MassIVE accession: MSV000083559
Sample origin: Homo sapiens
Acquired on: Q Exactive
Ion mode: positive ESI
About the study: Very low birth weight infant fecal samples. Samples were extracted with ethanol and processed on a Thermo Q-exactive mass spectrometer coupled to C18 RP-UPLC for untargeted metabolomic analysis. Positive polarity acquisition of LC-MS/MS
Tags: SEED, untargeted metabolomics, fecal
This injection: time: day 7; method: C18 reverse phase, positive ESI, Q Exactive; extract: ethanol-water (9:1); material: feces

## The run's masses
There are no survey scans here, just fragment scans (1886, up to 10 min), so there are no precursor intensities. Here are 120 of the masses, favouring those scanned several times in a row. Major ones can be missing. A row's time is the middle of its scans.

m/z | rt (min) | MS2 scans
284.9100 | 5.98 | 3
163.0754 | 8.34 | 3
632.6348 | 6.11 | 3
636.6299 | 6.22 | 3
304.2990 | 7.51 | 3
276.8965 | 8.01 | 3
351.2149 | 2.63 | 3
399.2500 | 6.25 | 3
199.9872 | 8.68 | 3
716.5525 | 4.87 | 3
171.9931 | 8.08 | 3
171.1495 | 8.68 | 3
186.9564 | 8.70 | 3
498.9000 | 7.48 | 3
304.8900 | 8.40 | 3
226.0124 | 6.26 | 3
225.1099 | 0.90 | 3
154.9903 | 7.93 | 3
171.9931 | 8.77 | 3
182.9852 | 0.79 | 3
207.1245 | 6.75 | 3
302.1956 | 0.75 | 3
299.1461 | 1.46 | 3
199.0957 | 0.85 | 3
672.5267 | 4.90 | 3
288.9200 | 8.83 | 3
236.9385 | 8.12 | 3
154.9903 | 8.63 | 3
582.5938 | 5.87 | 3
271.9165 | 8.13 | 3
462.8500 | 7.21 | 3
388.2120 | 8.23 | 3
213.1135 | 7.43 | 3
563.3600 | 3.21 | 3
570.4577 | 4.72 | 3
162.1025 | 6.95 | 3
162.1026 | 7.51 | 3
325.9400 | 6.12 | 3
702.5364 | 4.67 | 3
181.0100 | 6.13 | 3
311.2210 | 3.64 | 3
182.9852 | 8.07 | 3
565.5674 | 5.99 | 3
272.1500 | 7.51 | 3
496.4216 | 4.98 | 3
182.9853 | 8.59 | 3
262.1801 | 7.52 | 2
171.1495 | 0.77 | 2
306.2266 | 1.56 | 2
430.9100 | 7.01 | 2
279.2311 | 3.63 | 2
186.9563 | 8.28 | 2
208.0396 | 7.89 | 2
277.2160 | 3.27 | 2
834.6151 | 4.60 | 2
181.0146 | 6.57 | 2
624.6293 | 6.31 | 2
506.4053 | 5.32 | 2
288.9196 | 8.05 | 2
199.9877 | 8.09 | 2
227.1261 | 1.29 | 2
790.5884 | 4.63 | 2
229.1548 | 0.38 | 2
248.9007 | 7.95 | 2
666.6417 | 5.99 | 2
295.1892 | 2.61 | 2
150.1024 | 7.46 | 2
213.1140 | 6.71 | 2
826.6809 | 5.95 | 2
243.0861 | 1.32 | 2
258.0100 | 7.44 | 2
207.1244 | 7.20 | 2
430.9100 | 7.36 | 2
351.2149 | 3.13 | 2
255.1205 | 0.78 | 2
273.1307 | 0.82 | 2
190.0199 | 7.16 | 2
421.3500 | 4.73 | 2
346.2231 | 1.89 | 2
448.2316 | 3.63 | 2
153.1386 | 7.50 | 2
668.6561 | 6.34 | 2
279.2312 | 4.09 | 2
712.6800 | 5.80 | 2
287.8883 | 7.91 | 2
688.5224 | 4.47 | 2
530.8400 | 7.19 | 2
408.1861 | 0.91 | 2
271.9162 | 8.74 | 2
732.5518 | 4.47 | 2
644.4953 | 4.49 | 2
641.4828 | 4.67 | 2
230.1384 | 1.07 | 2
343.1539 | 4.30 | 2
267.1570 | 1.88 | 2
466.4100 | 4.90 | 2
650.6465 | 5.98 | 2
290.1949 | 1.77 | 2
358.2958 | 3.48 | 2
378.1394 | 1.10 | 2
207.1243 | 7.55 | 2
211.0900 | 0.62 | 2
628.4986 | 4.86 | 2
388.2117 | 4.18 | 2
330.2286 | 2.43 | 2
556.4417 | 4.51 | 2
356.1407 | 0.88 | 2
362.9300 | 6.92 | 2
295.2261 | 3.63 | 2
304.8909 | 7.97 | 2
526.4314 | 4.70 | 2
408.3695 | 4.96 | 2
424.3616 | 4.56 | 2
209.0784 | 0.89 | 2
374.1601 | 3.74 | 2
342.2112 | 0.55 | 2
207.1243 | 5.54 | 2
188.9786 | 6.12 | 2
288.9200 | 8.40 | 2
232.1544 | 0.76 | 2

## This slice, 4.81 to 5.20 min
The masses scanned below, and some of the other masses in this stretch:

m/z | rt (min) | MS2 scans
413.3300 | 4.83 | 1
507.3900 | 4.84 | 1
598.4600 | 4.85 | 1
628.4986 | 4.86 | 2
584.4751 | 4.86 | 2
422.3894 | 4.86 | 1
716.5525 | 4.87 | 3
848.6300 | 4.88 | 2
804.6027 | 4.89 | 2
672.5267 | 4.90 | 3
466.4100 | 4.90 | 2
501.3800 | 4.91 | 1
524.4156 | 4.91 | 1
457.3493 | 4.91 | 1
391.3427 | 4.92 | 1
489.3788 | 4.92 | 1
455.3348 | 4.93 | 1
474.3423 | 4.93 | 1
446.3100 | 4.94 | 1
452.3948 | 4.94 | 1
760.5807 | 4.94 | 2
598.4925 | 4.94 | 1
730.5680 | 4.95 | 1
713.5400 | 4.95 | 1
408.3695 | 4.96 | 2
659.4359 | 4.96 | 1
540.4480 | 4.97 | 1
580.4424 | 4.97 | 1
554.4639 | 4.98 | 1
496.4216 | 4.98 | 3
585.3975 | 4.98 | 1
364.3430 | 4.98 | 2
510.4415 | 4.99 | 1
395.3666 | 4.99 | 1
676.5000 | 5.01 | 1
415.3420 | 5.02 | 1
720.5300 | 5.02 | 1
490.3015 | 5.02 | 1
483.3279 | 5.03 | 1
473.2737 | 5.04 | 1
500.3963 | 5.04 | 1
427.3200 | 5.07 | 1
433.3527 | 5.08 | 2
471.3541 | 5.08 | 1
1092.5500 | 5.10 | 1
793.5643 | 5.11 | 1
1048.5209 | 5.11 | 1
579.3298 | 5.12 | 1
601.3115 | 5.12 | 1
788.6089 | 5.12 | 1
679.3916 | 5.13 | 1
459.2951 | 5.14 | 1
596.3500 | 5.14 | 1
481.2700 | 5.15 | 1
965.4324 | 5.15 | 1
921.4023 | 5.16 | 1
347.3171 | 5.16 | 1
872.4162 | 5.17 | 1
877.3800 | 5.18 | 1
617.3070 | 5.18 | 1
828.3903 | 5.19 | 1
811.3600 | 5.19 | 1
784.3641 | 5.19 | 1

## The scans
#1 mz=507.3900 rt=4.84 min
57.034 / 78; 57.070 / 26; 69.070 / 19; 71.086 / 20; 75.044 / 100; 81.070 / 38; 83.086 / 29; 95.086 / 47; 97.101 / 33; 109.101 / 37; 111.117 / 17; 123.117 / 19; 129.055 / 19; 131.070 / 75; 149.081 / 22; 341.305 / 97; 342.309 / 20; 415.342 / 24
[M+H]+ of C27H54O8; a weak lead is CCCCCCCCCCCCCCCCCC(=O)OCC(O)COCC(O)COCC(O)CO or something close to it. Confidence 0.51. Likely class: Glycerolipids.
Ranked candidates for C27H54O8 [M+H]+: 0.27 CCCCCCCCCCCCCCCCCC(=O)OCC(O)COCC(O)COCC(O)CO | 0.13 CC(C)CCCCCCCCCCCCCCC(=O)OCC(O)COCC(O)COCC(O)CO | 0.05 1,3-bis(2,3-dihydroxypropoxy)propan-2-yl octadecanoate, CCCCCCCCCCCCCCCCCC(=O)OC(COCC(O)CO)COCC(O)CO | 0.55 not listed
Peak formulas, by exact mass: 415.342 C24H47O5+ (loss of C3H8O3) | 341.305 C21H41O3+ | 149.081 C6H13O4+ | 131.070 C6H11O3+ | 129.055 C6H9O3+ | 123.117 C9H15+ | 111.117 C8H15+ | 109.101 C8H13+ | 97.101 C7H13+ | 95.086 C7H11+ | 83.086 C6H11+ | 81.070 C6H9+ | 75.044 C3H7O2+ | 71.086 C5H11+ | 69.070 C5H9+ | 57.070 C4H9+ | 57.034 C3H5O+

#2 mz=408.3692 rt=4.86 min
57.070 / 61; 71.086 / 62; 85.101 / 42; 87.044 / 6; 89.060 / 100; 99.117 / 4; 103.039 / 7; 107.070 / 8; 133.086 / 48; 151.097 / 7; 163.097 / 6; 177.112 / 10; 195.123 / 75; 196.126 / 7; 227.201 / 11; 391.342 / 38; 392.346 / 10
[M+NH4]+ of C22H46O5; a weak lead is 2-[2-[2-(2-tetradecoxyethoxy)ethoxy]ethoxy]ethanol, CCCCCCCCCCCCCCOCCOCCOCCOCCO or something close to it. Confidence 0.69. Likely class: Organooxygen compounds.
Peak formulas, by exact mass: 391.342 C22H47O5+ (loss of NH3) | 195.123 C8H19O5+ | 163.097 C7H15O4+ | 151.097 C6H15O4+ | 107.070 C4H11O3+ | 103.039 C4H7O3+ | 99.117 C7H15+ | 87.044 C4H7O2+ | 85.101 C6H13+ | 71.086 C5H11+ | 57.070 C4H9+

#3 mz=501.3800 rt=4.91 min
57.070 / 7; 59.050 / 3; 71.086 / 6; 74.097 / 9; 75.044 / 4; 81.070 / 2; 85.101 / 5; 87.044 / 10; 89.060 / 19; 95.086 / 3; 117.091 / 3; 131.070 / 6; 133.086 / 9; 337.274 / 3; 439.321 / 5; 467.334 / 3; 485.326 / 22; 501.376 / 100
Tentative composition C26H54NaO7+. This ion alone may not settle the call. Confidence 0.73.
Peak formulas, by exact mass: 501.376 C26H54NaO7+ (precursor) | 337.274 C19H38NaO3+ | 131.070 C6H11O3+ | 117.091 C6H13O2+ | 95.086 C7H11+ | 87.044 C4H7O2+ | 85.101 C6H13+ | 81.070 C6H9+ | 75.044 C3H7O2+ | 71.086 C5H11+ | 59.050 C3H7O+ | 57.070 C4H9+

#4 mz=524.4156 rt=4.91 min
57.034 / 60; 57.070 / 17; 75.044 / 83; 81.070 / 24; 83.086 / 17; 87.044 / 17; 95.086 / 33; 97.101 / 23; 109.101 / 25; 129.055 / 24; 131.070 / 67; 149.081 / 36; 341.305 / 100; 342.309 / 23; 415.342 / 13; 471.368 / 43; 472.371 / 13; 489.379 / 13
Comes out with scan 1, and together they fit one molecule, C27H54O8, as [M+H]+ there and [M+NH4]+ here. So this ion is probably C27H58NO8+.
Ranked candidates for C27H54O8 [M+NH4]+: 0.43 CCCCCCCCCCCCCCCCCC(=O)OCC(O)COCC(O)COCC(O)CO | 0.04 CC(C)CCCCCCCCCCCCCCC(=O)OCC(O)COCC(O)COCC(O)CO | 0.03 1,3-bis(2,3-dihydroxypropoxy)propan-2-yl octadecanoate, CCCCCCCCCCCCCCCCCC(=O)OC(COCC(O)CO)COCC(O)CO | 0.50 not listed
Peak formulas, by exact mass: 489.379 C27H53O7+ (loss of H2O + NH3) | 471.368 C27H51O6+ (loss of 2 H2O + NH3) | 415.342 C24H47O5+ | 149.081 C6H13O4+ | 131.070 C6H11O3+ | 129.055 C6H9O3+ | 109.101 C8H13+ | 97.101 C7H13+ | 95.086 C7H11+ | 87.044 C4H7O2+ | 83.086 C6H11+ | 81.070 C6H9+ | 75.044 C3H7O2+ | 57.070 C4H9+ | 57.034 C3H5O+

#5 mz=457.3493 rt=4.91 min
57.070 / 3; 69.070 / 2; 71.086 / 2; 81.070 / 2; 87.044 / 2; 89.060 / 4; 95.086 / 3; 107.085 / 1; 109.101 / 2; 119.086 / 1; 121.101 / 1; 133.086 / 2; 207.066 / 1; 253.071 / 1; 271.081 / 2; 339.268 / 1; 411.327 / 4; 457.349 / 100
Fragments with one fitting formula: 121.101 C9H13+, 119.086 C9H11+, 109.101 C8H13+, 107.085 C8H11+, 95.086 C7H11+, 89.060 C4H9O2+, 87.044 C4H7O2+, 81.070 C6H9+, 71.086 C5H11+, 69.070 C5H9+, 57.070 C4H9+. Possible markers: 89.060 (polyethylene glycol unit).

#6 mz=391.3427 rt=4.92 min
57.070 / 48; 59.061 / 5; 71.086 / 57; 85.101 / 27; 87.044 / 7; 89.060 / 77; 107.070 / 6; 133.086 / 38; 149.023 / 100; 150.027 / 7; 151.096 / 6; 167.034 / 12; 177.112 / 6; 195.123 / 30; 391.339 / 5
Appears at about the same time as scan 2, and together they fit one molecule, C22H46O5, as [M+NH4]+ there and [M+H]+ here. The ion is then C22H47O5+.
Ranked candidates for C22H46O5 [M+H]+: 0.46 2-[2-[2-(2-tetradecoxyethoxy)ethoxy]ethoxy]ethanol, CCCCCCCCCCCCCCOCCOCCOCCOCCO | 0.54 not listed
Peak formulas, by exact mass: 391.339 C22H47O5+ (precursor) | 195.123 C8H19O5+ | 151.096 C6H15O4+ | 107.070 C4H11O3+ | 87.044 C4H7O2+ | 85.101 C6H13+ | 71.086 C5H11+ | 57.070 C4H9+

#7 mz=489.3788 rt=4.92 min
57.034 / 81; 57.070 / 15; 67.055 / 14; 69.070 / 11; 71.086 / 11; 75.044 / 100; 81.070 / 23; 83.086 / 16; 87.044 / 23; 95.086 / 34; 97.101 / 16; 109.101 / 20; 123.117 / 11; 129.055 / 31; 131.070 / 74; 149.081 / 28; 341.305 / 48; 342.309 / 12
Appears at about the same time as scan 1, and the two masses fit one molecule, C27H54O8, as [M+H]+ there and [M+H-H2O]+ here. So this ion is probably C27H53O7+.
Peak formulas, by exact mass: 341.305 C21H41O3+ | 149.081 C6H13O4+ | 131.070 C6H11O3+ | 129.055 C6H9O3+ | 123.117 C9H15+ | 109.101 C8H13+ | 97.101 C7H13+ | 95.086 C7H11+ | 87.044 C4H7O2+ | 83.086 C6H11+ | 81.070 C6H9+ | 75.044 C3H7O2+ | 71.086 C5H11+ | 69.070 C5H9+ | 67.055 C5H7+ | 57.070 C4H9+ | 57.034 C3H5O+

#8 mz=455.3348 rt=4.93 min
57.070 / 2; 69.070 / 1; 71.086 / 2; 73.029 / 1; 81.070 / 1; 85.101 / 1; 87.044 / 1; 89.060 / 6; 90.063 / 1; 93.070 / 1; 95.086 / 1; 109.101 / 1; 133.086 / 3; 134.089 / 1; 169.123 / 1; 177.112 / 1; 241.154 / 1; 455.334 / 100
Tentative composition C26H47O6+. Possibly formed in the source. Confidence 0.53.
Peak formulas, by exact mass: 455.334 C26H47O6+ (precursor) | 169.123 C10H17O2+ | 109.101 C8H13+ | 95.086 C7H11+ | 93.070 C7H9+ | 87.044 C4H7O2+ | 85.101 C6H13+ | 81.070 C6H9+ | 73.029 C3H5O2+ | 71.086 C5H11+ | 69.070 C5H9+ | 57.070 C4H9+

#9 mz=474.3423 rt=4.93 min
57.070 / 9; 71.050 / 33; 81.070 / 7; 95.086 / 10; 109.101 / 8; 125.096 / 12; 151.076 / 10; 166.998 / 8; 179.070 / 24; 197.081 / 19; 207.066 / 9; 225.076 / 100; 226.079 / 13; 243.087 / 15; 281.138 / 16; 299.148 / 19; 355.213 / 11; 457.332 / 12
Fragments with one fitting formula: 109.101 C8H13+, 95.086 C7H11+, 81.070 C6H9+, 57.070 C4H9+.

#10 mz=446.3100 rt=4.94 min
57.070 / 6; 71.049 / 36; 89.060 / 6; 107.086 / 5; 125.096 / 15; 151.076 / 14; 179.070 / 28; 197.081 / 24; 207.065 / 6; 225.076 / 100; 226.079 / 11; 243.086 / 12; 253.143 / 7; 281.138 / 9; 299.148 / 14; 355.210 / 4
C23H44NO7+; most likely C23H40O7 as [M+NH4]+. No structure assigned. Confidence 0.81.
Peak formulas, by exact mass: 243.086 C11H15O6+ | 225.076 C11H13O5+ | 207.065 C11H11O4+ | 197.081 C10H13O4+ | 179.070 C10H11O3+ | 151.076 C9H11O2+ | 125.096 C8H13O+ | 107.086 C8H11+ | 89.060 C4H9O2+ | 71.049 C4H7O+ | 57.070 C4H9+

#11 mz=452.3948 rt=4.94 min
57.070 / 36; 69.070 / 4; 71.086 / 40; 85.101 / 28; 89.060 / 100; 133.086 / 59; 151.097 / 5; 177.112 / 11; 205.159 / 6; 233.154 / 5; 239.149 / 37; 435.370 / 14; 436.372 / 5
[M+NH4]+ of C24H50O6; a weak lead is CCCCCCCCCCCCCCOCCOCCOCCOCCOCCO or something close to it. Confidence 0.55. Likely class: Organooxygen compounds.
Peak formulas, by exact mass: 435.370 C24H51O6+ (loss of NH3) | 239.149 C10H23O6+ | 205.159 C14H21O+ | 151.097 C6H15O4+ | 85.101 C6H13+ | 71.086 C5H11+ | 69.070 C5H9+ | 57.070 C4H9+

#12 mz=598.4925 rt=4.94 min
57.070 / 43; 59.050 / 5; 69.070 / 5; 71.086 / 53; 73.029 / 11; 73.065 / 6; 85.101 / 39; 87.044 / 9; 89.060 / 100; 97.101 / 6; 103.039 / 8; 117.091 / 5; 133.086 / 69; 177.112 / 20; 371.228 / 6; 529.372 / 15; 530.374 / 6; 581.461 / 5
[M+NH4]+ of C31H64O9; a weak lead is CCCCCCCCCCCCCCCOCCOCCOCCOCCOCCOCCOCCOCCO or something close to it. Confidence 0.64. Likely class: Organooxygen compounds.
Peak formulas, by exact mass: 581.461 C31H65O9+ (loss of NH3) | 371.228 C16H35O9+ | 117.091 C6H13O2+ | 103.039 C4H7O3+ | 97.101 C7H13+ | 87.044 C4H7O2+ | 85.101 C6H13+ | 73.065 C4H9O+ | 73.029 C3H5O2+ | 71.086 C5H11+ | 69.070 C5H9+ | 59.050 C3H7O+ | 57.070 C4H9+

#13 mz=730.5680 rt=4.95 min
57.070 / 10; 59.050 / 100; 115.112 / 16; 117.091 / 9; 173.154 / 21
C37H80NO12+; most likely C37H76O12 as [M+NH4]+. No structure assigned. Confidence 0.88. Likely class: Organooxygen compounds.
Ranked candidates for C37H76O12 [M+NH4]+: 0.35 CCCCOCC(C)OCC(C)OCC(C)OCC(C)OCC(C)OCC(C)OCC(C)OCC(C)OCC(C)OCC(C)OCC(C)O | 0.20 CCCCOC(C)COC(C)COC(C)COC(C)COC(C)COC(C)COC(C)COC(C)COC(C)COC(C)COC(C)CO | 0.03 CCCCOCCCOCCCOCCCOCCCOCCCOCCCOCCCOCCCOCCCOCCCOCCCO | 0.42 not listed
Peak formulas, by exact mass: 173.154 C10H21O2+ | 117.091 C6H13O2+ | 115.112 C7H15O+ | 59.050 C3H7O+ | 57.070 C4H9+

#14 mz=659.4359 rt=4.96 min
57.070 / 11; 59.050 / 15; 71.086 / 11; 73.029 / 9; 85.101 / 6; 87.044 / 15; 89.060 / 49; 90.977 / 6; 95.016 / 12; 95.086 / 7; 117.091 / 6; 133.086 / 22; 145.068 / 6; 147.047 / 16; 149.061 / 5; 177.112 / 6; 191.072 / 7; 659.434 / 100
Fragments with one fitting formula: 95.086 C7H11+, 89.060 C4H9O2+, 87.044 C4H7O2+, 85.101 C6H13+, 73.029 C3H5O2+, 71.086 C5H11+, 59.050 C3H7O+, 57.070 C4H9+. Possible markers: 89.060 (polyethylene glycol unit).

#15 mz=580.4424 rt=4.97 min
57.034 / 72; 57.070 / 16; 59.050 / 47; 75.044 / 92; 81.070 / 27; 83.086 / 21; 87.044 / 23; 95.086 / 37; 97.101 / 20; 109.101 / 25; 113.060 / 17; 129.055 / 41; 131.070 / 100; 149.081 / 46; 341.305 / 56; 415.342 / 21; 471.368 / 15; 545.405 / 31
C30H62NO9+; most likely C30H58O9 as [M+NH4]+. No structure assigned. This scan alone may not settle the call. Confidence 0.83.
Ranked candidates for C30H58O9 [M+NH4]+: 0.16 CCCCCCC=CCCCCCCCC(=O)OCCOCCOCCOCCOCCOCCOCCO (in silico) | 0.84 not listed
Peak formulas, by exact mass: 545.405 C30H57O8+ (loss of H2O + NH3) | 471.368 C27H51O6+ | 415.342 C24H47O5+ | 341.305 C21H41O3+ | 149.081 C6H13O4+ | 131.070 C6H11O3+ | 129.055 C6H9O3+ | 113.060 C6H9O2+ | 109.101 C8H13+ | 97.101 C7H13+ | 95.086 C7H11+ | 87.044 C4H7O2+ | 83.086 C6H11+ | 81.070 C6H9+ | 75.044 C3H7O2+ | 59.050 C3H7O+ | 57.070 C4H9+ | 57.034 C3H5O+

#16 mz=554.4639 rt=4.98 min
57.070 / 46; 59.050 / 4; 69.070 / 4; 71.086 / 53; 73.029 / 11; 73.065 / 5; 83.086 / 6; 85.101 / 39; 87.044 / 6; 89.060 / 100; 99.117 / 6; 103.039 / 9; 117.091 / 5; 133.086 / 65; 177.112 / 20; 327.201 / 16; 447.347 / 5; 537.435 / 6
C29H64NO8+; most likely C29H60O8 as [M+NH4]+. No structure assigned. Confidence 0.87.
Peak formulas, by exact mass: 537.435 C29H61O8+ (loss of NH3) | 327.201 C14H31O8+ | 117.091 C6H13O2+ | 103.039 C4H7O3+ | 99.117 C7H15+ | 87.044 C4H7O2+ | 85.101 C6H13+ | 83.086 C6H11+ | 73.065 C4H9O+ | 73.029 C3H5O2+ | 71.086 C5H11+ | 69.070 C5H9+ | 59.050 C3H7O+ | 57.070 C4H9+

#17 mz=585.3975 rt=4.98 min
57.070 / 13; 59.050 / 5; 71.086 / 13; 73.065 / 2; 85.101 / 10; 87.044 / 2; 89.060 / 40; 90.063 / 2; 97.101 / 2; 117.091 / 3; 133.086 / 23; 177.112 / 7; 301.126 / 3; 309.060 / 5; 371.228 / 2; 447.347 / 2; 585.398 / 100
Appears at about the same time as scan 15, and together they fit one molecule, C30H58O9, as [M+NH4]+ there and [M+Na]+ here. The ion is then C30H58NaO9+.
Peak formulas, by exact mass: 585.398 C30H58NaO9+ (precursor) | 371.228 C16H35O9+ | 301.126 C12H22NaO7+ | 177.112 C8H17O4+ | 133.086 C6H13O3+ | 117.091 C6H13O2+ | 97.101 C7H13+ | 89.060 C4H9O2+ | 87.044 C4H7O2+ | 85.101 C6H13+ | 73.065 C4H9O+ | 71.086 C5H11+ | 59.050 C3H7O+ | 57.070 C4H9+

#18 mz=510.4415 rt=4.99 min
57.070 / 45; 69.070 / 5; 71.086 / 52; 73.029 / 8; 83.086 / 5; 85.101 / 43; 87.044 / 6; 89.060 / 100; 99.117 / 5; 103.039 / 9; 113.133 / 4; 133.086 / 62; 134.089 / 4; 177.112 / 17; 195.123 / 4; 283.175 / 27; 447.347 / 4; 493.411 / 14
Fragments with one fitting formula: 103.039 C4H7O3+, 99.117 C7H15+, 89.060 C4H9O2+, 87.044 C4H7O2+, 85.101 C6H13+, 73.029 C3H5O2+, 71.086 C5H11+, 57.070 C4H9+. Possible markers: 89.060 (polyethylene glycol unit).

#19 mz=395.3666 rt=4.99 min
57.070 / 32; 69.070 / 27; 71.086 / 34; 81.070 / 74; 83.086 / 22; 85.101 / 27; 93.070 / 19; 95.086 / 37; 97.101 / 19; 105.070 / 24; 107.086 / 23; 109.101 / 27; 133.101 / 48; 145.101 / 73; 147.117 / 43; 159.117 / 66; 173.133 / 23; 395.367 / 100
C29H47+; most likely C29H50O2 as [M+H-2H2O]+. No structure assigned. Confidence 0.86. Likely class: Steroids and steroid derivatives.
Peak formulas, by exact mass: 395.367 C29H47+ (precursor) | 173.133 C13H17+ | 159.117 C12H15+ | 147.117 C11H15+ | 145.101 C11H13+ | 133.101 C10H13+ | 109.101 C8H13+ | 107.086 C8H11+ | 105.070 C8H9+ | 97.101 C7H13+ | 95.086 C7H11+ | 93.070 C7H9+ | 85.101 C6H13+ | 83.086 C6H11+ | 81.070 C6H9+ | 71.086 C5H11+ | 69.070 C5H9+ | 57.070 C4H9+

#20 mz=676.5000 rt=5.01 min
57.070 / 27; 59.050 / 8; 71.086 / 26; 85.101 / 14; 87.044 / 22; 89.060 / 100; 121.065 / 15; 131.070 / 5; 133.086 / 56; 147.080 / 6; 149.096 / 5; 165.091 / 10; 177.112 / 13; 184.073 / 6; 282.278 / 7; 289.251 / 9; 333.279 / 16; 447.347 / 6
[M+NH4]+ of C36H66O10; a weak lead is CCCCCCCCCCCCc1ccc(OCCOCCOCCOCCOCCOCCOCCOCCOCCO)cc1 or something close to it. Confidence 0.53. Likely class: Phenol ethers.
Ranked candidates for C36H66O10 [M+NH4]+: 0.31 CCCCCCCCCCCCc1ccc(OCCOCCOCCOCCOCCOCCOCCOCCOCCO)cc1 | 0.69 not listed
Peak formulas, by exact mass: 333.279 C22H37O2+ | 289.251 C20H33O+ | 282.278 C18H36NO+ | 165.091 C10H13O2+ | 149.096 C10H13O+ | 147.080 C10H11O+ | 131.070 C6H11O3+ | 121.065 C8H9O+ | 87.044 C4H7O2+ | 85.101 C6H13+ | 71.086 C5H11+ | 59.050 C3H7O+ | 57.070 C4H9+

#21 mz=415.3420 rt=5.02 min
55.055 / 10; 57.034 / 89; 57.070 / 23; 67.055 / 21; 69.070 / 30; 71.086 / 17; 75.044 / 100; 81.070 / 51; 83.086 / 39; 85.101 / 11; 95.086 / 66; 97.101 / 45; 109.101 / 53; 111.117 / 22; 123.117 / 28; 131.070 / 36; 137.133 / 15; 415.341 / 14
C24H47O5+; most likely C24H46O5 as [M+H]+. No structure assigned. Confidence 0.80. Likely class: Glycerolipids.
Ranked candidates for C24H48O6 [M+H-H2O]+: 0.11 3-(2,3-Dihydroxypropoxy)-2-hydroxypropyl stearate, CCCCCCCCCCCCCCCCCC(=O)OCC(O)COCC(O)CO | 0.03 [2-(2,3-dihydroxypropoxy)-3-hydroxypropyl] octadecanoate, CCCCCCCCCCCCCCCCCC(=O)OCC(CO)OCC(O)CO | 0.86 not listed
Peak formulas, by exact mass: 415.341 C24H47O5+ (precursor) | 137.133 C10H17+ | 131.070 C6H11O3+ | 123.117 C9H15+ | 111.117 C8H15+ | 109.101 C8H13+ | 97.101 C7H13+ | 95.086 C7H11+ | 85.101 C6H13+ | 83.086 C6H11+ | 81.070 C6H9+ | 75.044 C3H7O2+ | 71.086 C5H11+ | 69.070 C5H9+ | 67.055 C5H7+ | 57.070 C4H9+ | 57.034 C3H5O+ | 55.055 C4H7+

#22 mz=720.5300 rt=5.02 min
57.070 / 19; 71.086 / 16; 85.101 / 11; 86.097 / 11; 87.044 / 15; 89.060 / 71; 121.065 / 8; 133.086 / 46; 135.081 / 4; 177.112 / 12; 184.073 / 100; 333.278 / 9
Fragments with one fitting formula: 89.060 C4H9O2+, 87.044 C4H7O2+, 86.097 C5H12N+, 85.101 C6H13+, 71.086 C5H11+, 57.070 C4H9+. Possible markers: 89.060 (polyethylene glycol unit).

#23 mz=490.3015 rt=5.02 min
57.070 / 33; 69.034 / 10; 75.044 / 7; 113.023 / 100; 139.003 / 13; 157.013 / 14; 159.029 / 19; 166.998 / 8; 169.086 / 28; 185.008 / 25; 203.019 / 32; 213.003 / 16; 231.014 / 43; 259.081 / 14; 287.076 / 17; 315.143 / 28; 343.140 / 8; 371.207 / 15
C24H44NO9+; most likely C24H40O9 as [M+NH4]+. No structure assigned. Confidence 0.89. Likely class: Carboxylic acids and derivatives. This scan alone may not settle the call.
Peak formulas, by exact mass: 371.207 C19H31O7+ | 315.143 C15H23O7+ | 259.081 C11H15O7+ | 231.014 C8H7O8+ | 213.003 C8H5O7+ | 203.019 C7H7O7+ | 185.008 C7H5O6+ | 169.086 C9H13O3+ | 159.029 C6H7O5+ | 157.013 C6H5O5+ | 113.023 C5H5O3+ | 75.044 C3H7O2+ | 69.034 C4H5O+ | 57.070 C4H9+

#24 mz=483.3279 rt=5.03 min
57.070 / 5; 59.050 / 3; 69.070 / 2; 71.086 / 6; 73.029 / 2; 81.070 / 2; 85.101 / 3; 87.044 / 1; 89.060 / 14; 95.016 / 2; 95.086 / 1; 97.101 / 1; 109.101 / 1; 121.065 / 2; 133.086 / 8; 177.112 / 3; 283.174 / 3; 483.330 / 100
Tentative composition C25H48NaO7+. This ion alone may not settle the call. Confidence 0.87.
Peak formulas, by exact mass: 483.330 C25H48NaO7+ (precursor) | 283.174 C12H27O7+ | 121.065 C8H9O+ | 109.101 C8H13+ | 97.101 C7H13+ | 95.086 C7H11+ | 87.044 C4H7O2+ | 85.101 C6H13+ | 81.070 C6H9+ | 73.029 C3H5O2+ | 71.086 C5H11+ | 69.070 C5H9+ | 59.050 C3H7O+ | 57.070 C4H9+

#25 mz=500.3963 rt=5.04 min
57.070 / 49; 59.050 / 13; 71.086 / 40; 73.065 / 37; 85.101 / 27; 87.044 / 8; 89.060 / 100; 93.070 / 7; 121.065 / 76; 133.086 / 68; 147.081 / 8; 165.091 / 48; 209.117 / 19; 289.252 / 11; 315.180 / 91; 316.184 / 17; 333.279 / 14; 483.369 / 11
[M+NH4]+ of C28H50O6; a weak lead is CCCCCCCCCCCCc1ccc(OCCOCCOCCOCCOCCO)cc1 or something close to it. Confidence 0.50. Likely class: Benzene and substituted derivatives.
Ranked candidates for C28H50O6 [M+NH4]+: 0.17 CCCCCCCCCCCCc1ccc(OCCOCCOCCOCCOCCO)cc1 | 0.05 CCCCCCCCCC(C)(C)c1ccc(OCCOCCOCCOCCOCCO)cc1 (in silico) | 0.78 not listed
Peak formulas, by exact mass: 483.369 C28H51O6+ (loss of NH3) | 315.180 C16H27O6+ | 209.117 C12H17O3+ | 165.091 C10H13O2+ | 147.081 C10H11O+ | 121.065 C8H9O+ | 93.070 C7H9+ | 87.044 C4H7O2+ | 85.101 C6H13+ | 73.065 C4H9O+ | 71.086 C5H11+ | 59.050 C3H7O+ | 57.070 C4H9+

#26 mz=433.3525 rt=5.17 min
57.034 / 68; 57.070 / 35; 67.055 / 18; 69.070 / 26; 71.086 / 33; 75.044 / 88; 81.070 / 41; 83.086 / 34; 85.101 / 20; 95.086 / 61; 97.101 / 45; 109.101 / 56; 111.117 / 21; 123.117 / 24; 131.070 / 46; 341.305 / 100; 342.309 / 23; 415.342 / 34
[M+H]+ of C24H48O6; a weak lead is 3-(2,3-Dihydroxypropoxy)-2-hydroxypropyl stearate, CCCCCCCCCCCCCCCCCC(=O)OCC(O)COCC(O)CO or something close to it. Confidence 0.58. Likely class: Glycerolipids.
Peak formulas, by exact mass: 415.342 C24H47O5+ (loss of H2O) | 341.305 C21H41O3+ (loss of C3H8O3) | 131.070 C6H11O3+ | 123.117 C9H15+ | 111.117 C8H15+ | 109.101 C8H13+ | 97.101 C7H13+ | 95.086 C7H11+ | 85.101 C6H13+ | 83.086 C6H11+ | 81.070 C6H9+ | 75.044 C3H7O2+ | 71.086 C5H11+ | 69.070 C5H9+ | 67.055 C5H7+ | 57.070 C4H9+ | 57.034 C3H5O+

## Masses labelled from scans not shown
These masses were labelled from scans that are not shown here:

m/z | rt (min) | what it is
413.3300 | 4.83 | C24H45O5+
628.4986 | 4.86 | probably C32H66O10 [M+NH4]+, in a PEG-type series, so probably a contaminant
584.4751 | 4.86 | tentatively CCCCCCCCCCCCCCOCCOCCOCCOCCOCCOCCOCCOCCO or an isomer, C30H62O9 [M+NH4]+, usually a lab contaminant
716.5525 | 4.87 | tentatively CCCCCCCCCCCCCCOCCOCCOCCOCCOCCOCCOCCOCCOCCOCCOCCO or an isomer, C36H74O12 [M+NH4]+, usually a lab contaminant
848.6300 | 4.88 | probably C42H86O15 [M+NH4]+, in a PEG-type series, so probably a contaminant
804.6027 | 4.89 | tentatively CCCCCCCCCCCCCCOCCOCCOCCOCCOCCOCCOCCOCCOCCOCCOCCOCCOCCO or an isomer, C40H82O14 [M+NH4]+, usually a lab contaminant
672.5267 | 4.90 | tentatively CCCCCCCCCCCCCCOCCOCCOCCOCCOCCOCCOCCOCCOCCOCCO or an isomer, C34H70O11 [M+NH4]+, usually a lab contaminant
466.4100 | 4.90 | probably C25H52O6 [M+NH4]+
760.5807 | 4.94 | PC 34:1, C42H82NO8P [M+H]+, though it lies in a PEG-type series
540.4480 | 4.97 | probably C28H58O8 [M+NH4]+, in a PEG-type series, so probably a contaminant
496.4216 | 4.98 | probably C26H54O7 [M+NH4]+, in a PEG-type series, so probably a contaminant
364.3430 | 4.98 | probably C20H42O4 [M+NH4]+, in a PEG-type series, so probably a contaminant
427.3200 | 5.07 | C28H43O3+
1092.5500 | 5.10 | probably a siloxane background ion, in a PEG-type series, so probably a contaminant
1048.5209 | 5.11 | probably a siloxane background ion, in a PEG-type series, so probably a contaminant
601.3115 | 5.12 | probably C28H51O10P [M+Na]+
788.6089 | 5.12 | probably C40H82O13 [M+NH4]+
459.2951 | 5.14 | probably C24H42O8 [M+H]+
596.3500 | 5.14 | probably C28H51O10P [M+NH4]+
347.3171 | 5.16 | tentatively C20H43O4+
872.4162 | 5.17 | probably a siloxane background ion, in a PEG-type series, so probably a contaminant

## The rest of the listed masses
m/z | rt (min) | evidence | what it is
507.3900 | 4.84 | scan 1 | tentatively CCCCCCCCCCCCCCCCCC(=O)OCC(O)COCC(O)COCC(O)CO or an isomer, C27H54O8 [M+H]+, usually a lab contaminant
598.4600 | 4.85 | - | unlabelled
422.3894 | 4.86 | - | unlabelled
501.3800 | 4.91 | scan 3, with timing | probably [M+Na]+ of the molecule that gives 496.4216 (C26H54O7), in a PEG-type series, so probably a contaminant
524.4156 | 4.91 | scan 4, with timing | probably [M+NH4]+ of the molecule that gives 507.3900 (tentatively CCCCCCCCCCCCCCCCCC(=O)OCC(O)COCC(O)COCC(O)CO or an isomer), usually a lab contaminant
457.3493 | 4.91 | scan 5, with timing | probably [M+Na]+ of the molecule that gives 452.3948 (tentatively CCCCCCCCCCCCCCOCCOCCOCCOCCOCCO or an isomer), usually a lab contaminant
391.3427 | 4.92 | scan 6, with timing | probably [M+H]+ of the molecule that gives 408.3695 (C22H46O5), usually a lab contaminant
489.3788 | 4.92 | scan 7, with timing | probably [M+H-H2O]+ of the molecule that gives 507.3900 (tentatively CCCCCCCCCCCCCCCCCC(=O)OCC(O)COCC(O)COCC(O)CO or an isomer), usually a lab contaminant
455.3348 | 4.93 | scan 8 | tentatively C26H47O6+
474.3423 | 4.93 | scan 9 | unlabelled
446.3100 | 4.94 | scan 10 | probably C23H40O7 [M+NH4]+
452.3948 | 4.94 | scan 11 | tentatively CCCCCCCCCCCCCCOCCOCCOCCOCCOCCO or an isomer, C24H50O6 [M+NH4]+, usually a lab contaminant
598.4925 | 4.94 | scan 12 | tentatively CCCCCCCCCCCCCCCOCCOCCOCCOCCOCCOCCOCCOCCO or an isomer, C31H64O9 [M+NH4]+, usually a lab contaminant
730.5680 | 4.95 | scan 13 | probably C37H76O12 [M+NH4]+
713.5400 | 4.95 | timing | probably [M+H]+ of the molecule that gives 730.5680 (C37H76O12)
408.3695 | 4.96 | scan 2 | tentatively 2-[2-[2-(2-tetradecoxyethoxy)ethoxy]ethoxy]ethanol or an isomer, C22H46O5 [M+NH4]+, usually a lab contaminant
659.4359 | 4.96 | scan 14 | unlabelled
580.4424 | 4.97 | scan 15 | probably C30H58O9 [M+NH4]+
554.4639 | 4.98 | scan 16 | probably C29H60O8 [M+NH4]+
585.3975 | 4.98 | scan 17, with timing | probably [M+Na]+ of the molecule that gives 580.4424 (C30H58O9)
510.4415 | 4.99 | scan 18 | unlabelled
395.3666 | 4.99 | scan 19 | probably C29H50O2 [M+H-2H2O]+
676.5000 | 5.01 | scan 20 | tentatively CCCCCCCCCCCCc1ccc(OCCOCCOCCOCCOCCOCCOCCOCCOCCO)cc1 or an isomer, C36H66O10 [M+NH4]+, usually a lab contaminant
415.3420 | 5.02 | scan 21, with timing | probably [M+H-H2O]+ of the molecule that gives 433.3527 (C24H48O6), usually a lab contaminant
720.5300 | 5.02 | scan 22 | unlabelled
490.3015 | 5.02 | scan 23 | probably C24H40O9 [M+NH4]+
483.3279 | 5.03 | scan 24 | tentatively C25H48NaO7+
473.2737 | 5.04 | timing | probably [M+H]+ of the molecule that gives 490.3015 (C24H40O9)
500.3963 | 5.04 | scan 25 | tentatively CCCCCCCCCCCCc1ccc(OCCOCCOCCOCCOCCO)cc1 or an isomer, C28H50O6 [M+NH4]+, usually a lab contaminant
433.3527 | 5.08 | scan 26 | tentatively 3-(2,3-Dihydroxypropoxy)-2-hydroxypropyl stearate or an isomer, C24H48O6 [M+H]+, usually a lab contaminant
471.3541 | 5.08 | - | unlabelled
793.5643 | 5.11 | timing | probably [M+Na]+ of the molecule that gives 788.6089 (C40H82O13)
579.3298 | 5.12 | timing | probably [M+H]+ of the molecule that gives 601.3115 (C28H51O10P)
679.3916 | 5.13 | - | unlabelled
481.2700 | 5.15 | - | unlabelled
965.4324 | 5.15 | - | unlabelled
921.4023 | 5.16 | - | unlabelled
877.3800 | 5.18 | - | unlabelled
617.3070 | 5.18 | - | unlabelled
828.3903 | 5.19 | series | probably an ethoxylated polymer, one of a series with steps of C2H4O
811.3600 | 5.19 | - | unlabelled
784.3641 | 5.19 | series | probably an ethoxylated polymer, one of a series with steps of C2H4O

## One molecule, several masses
- At 4.84 min, 3 masses probably come from one molecule, tentatively CCCCCCCCCCCCCCCCCC(=O)OCC(O)COCC(O)COCC(O)CO or an isomer (C27H54O8), usually a lab contaminant: 507.3900 [M+H]+, 524.4156 [M+NH4]+ and 489.3788 [M+H-H2O]+.
- At 4.94 min, 2 masses probably come from one molecule, tentatively CCCCCCCCCCCCCCOCCOCCOCCOCCOCCO or an isomer (C24H50O6), usually a lab contaminant: 452.3948 [M+NH4]+ and 457.3493 [M+Na]+.
- At 4.95 min, 2 masses probably come from one molecule, C37H76O12: 730.5680 [M+NH4]+ and 713.5400 [M+H]+.
- At 4.96 min, 2 masses probably come from one molecule, tentatively 2-[2-[2-(2-tetradecoxyethoxy)ethoxy]ethoxy]ethanol or an isomer (C22H46O5), usually a lab contaminant: 408.3695 [M+NH4]+ and 391.3427 [M+H]+.
- At 4.97 min, 2 masses probably come from one molecule, C30H58O9: 580.4424 [M+NH4]+ and 585.3975 [M+Na]+.
- At 4.98 min, 2 masses probably come from one molecule, C26H54O7, in a PEG-type series, so probably a contaminant: 496.4216 [M+NH4]+ and 501.3800 [M+Na]+.
- At 5.02 min, 2 masses probably come from one molecule, C24H40O9: 490.3015 [M+NH4]+ and 473.2737 [M+H]+.
- At 5.08 min, 2 masses probably come from one molecule, tentatively 3-(2,3-Dihydroxypropoxy)-2-hydroxypropyl stearate or an isomer (C24H48O6), usually a lab contaminant: 433.3527 [M+H]+ and 415.3420 [M+H-H2O]+.
- At 5.12 min, 2 masses probably come from one molecule, C28H51O10P: 601.3115 [M+Na]+ and 579.3298 [M+H]+.
- At 5.12 min, 2 masses probably come from one molecule, C40H82O13: 788.6089 [M+NH4]+ and 793.5643 [M+Na]+.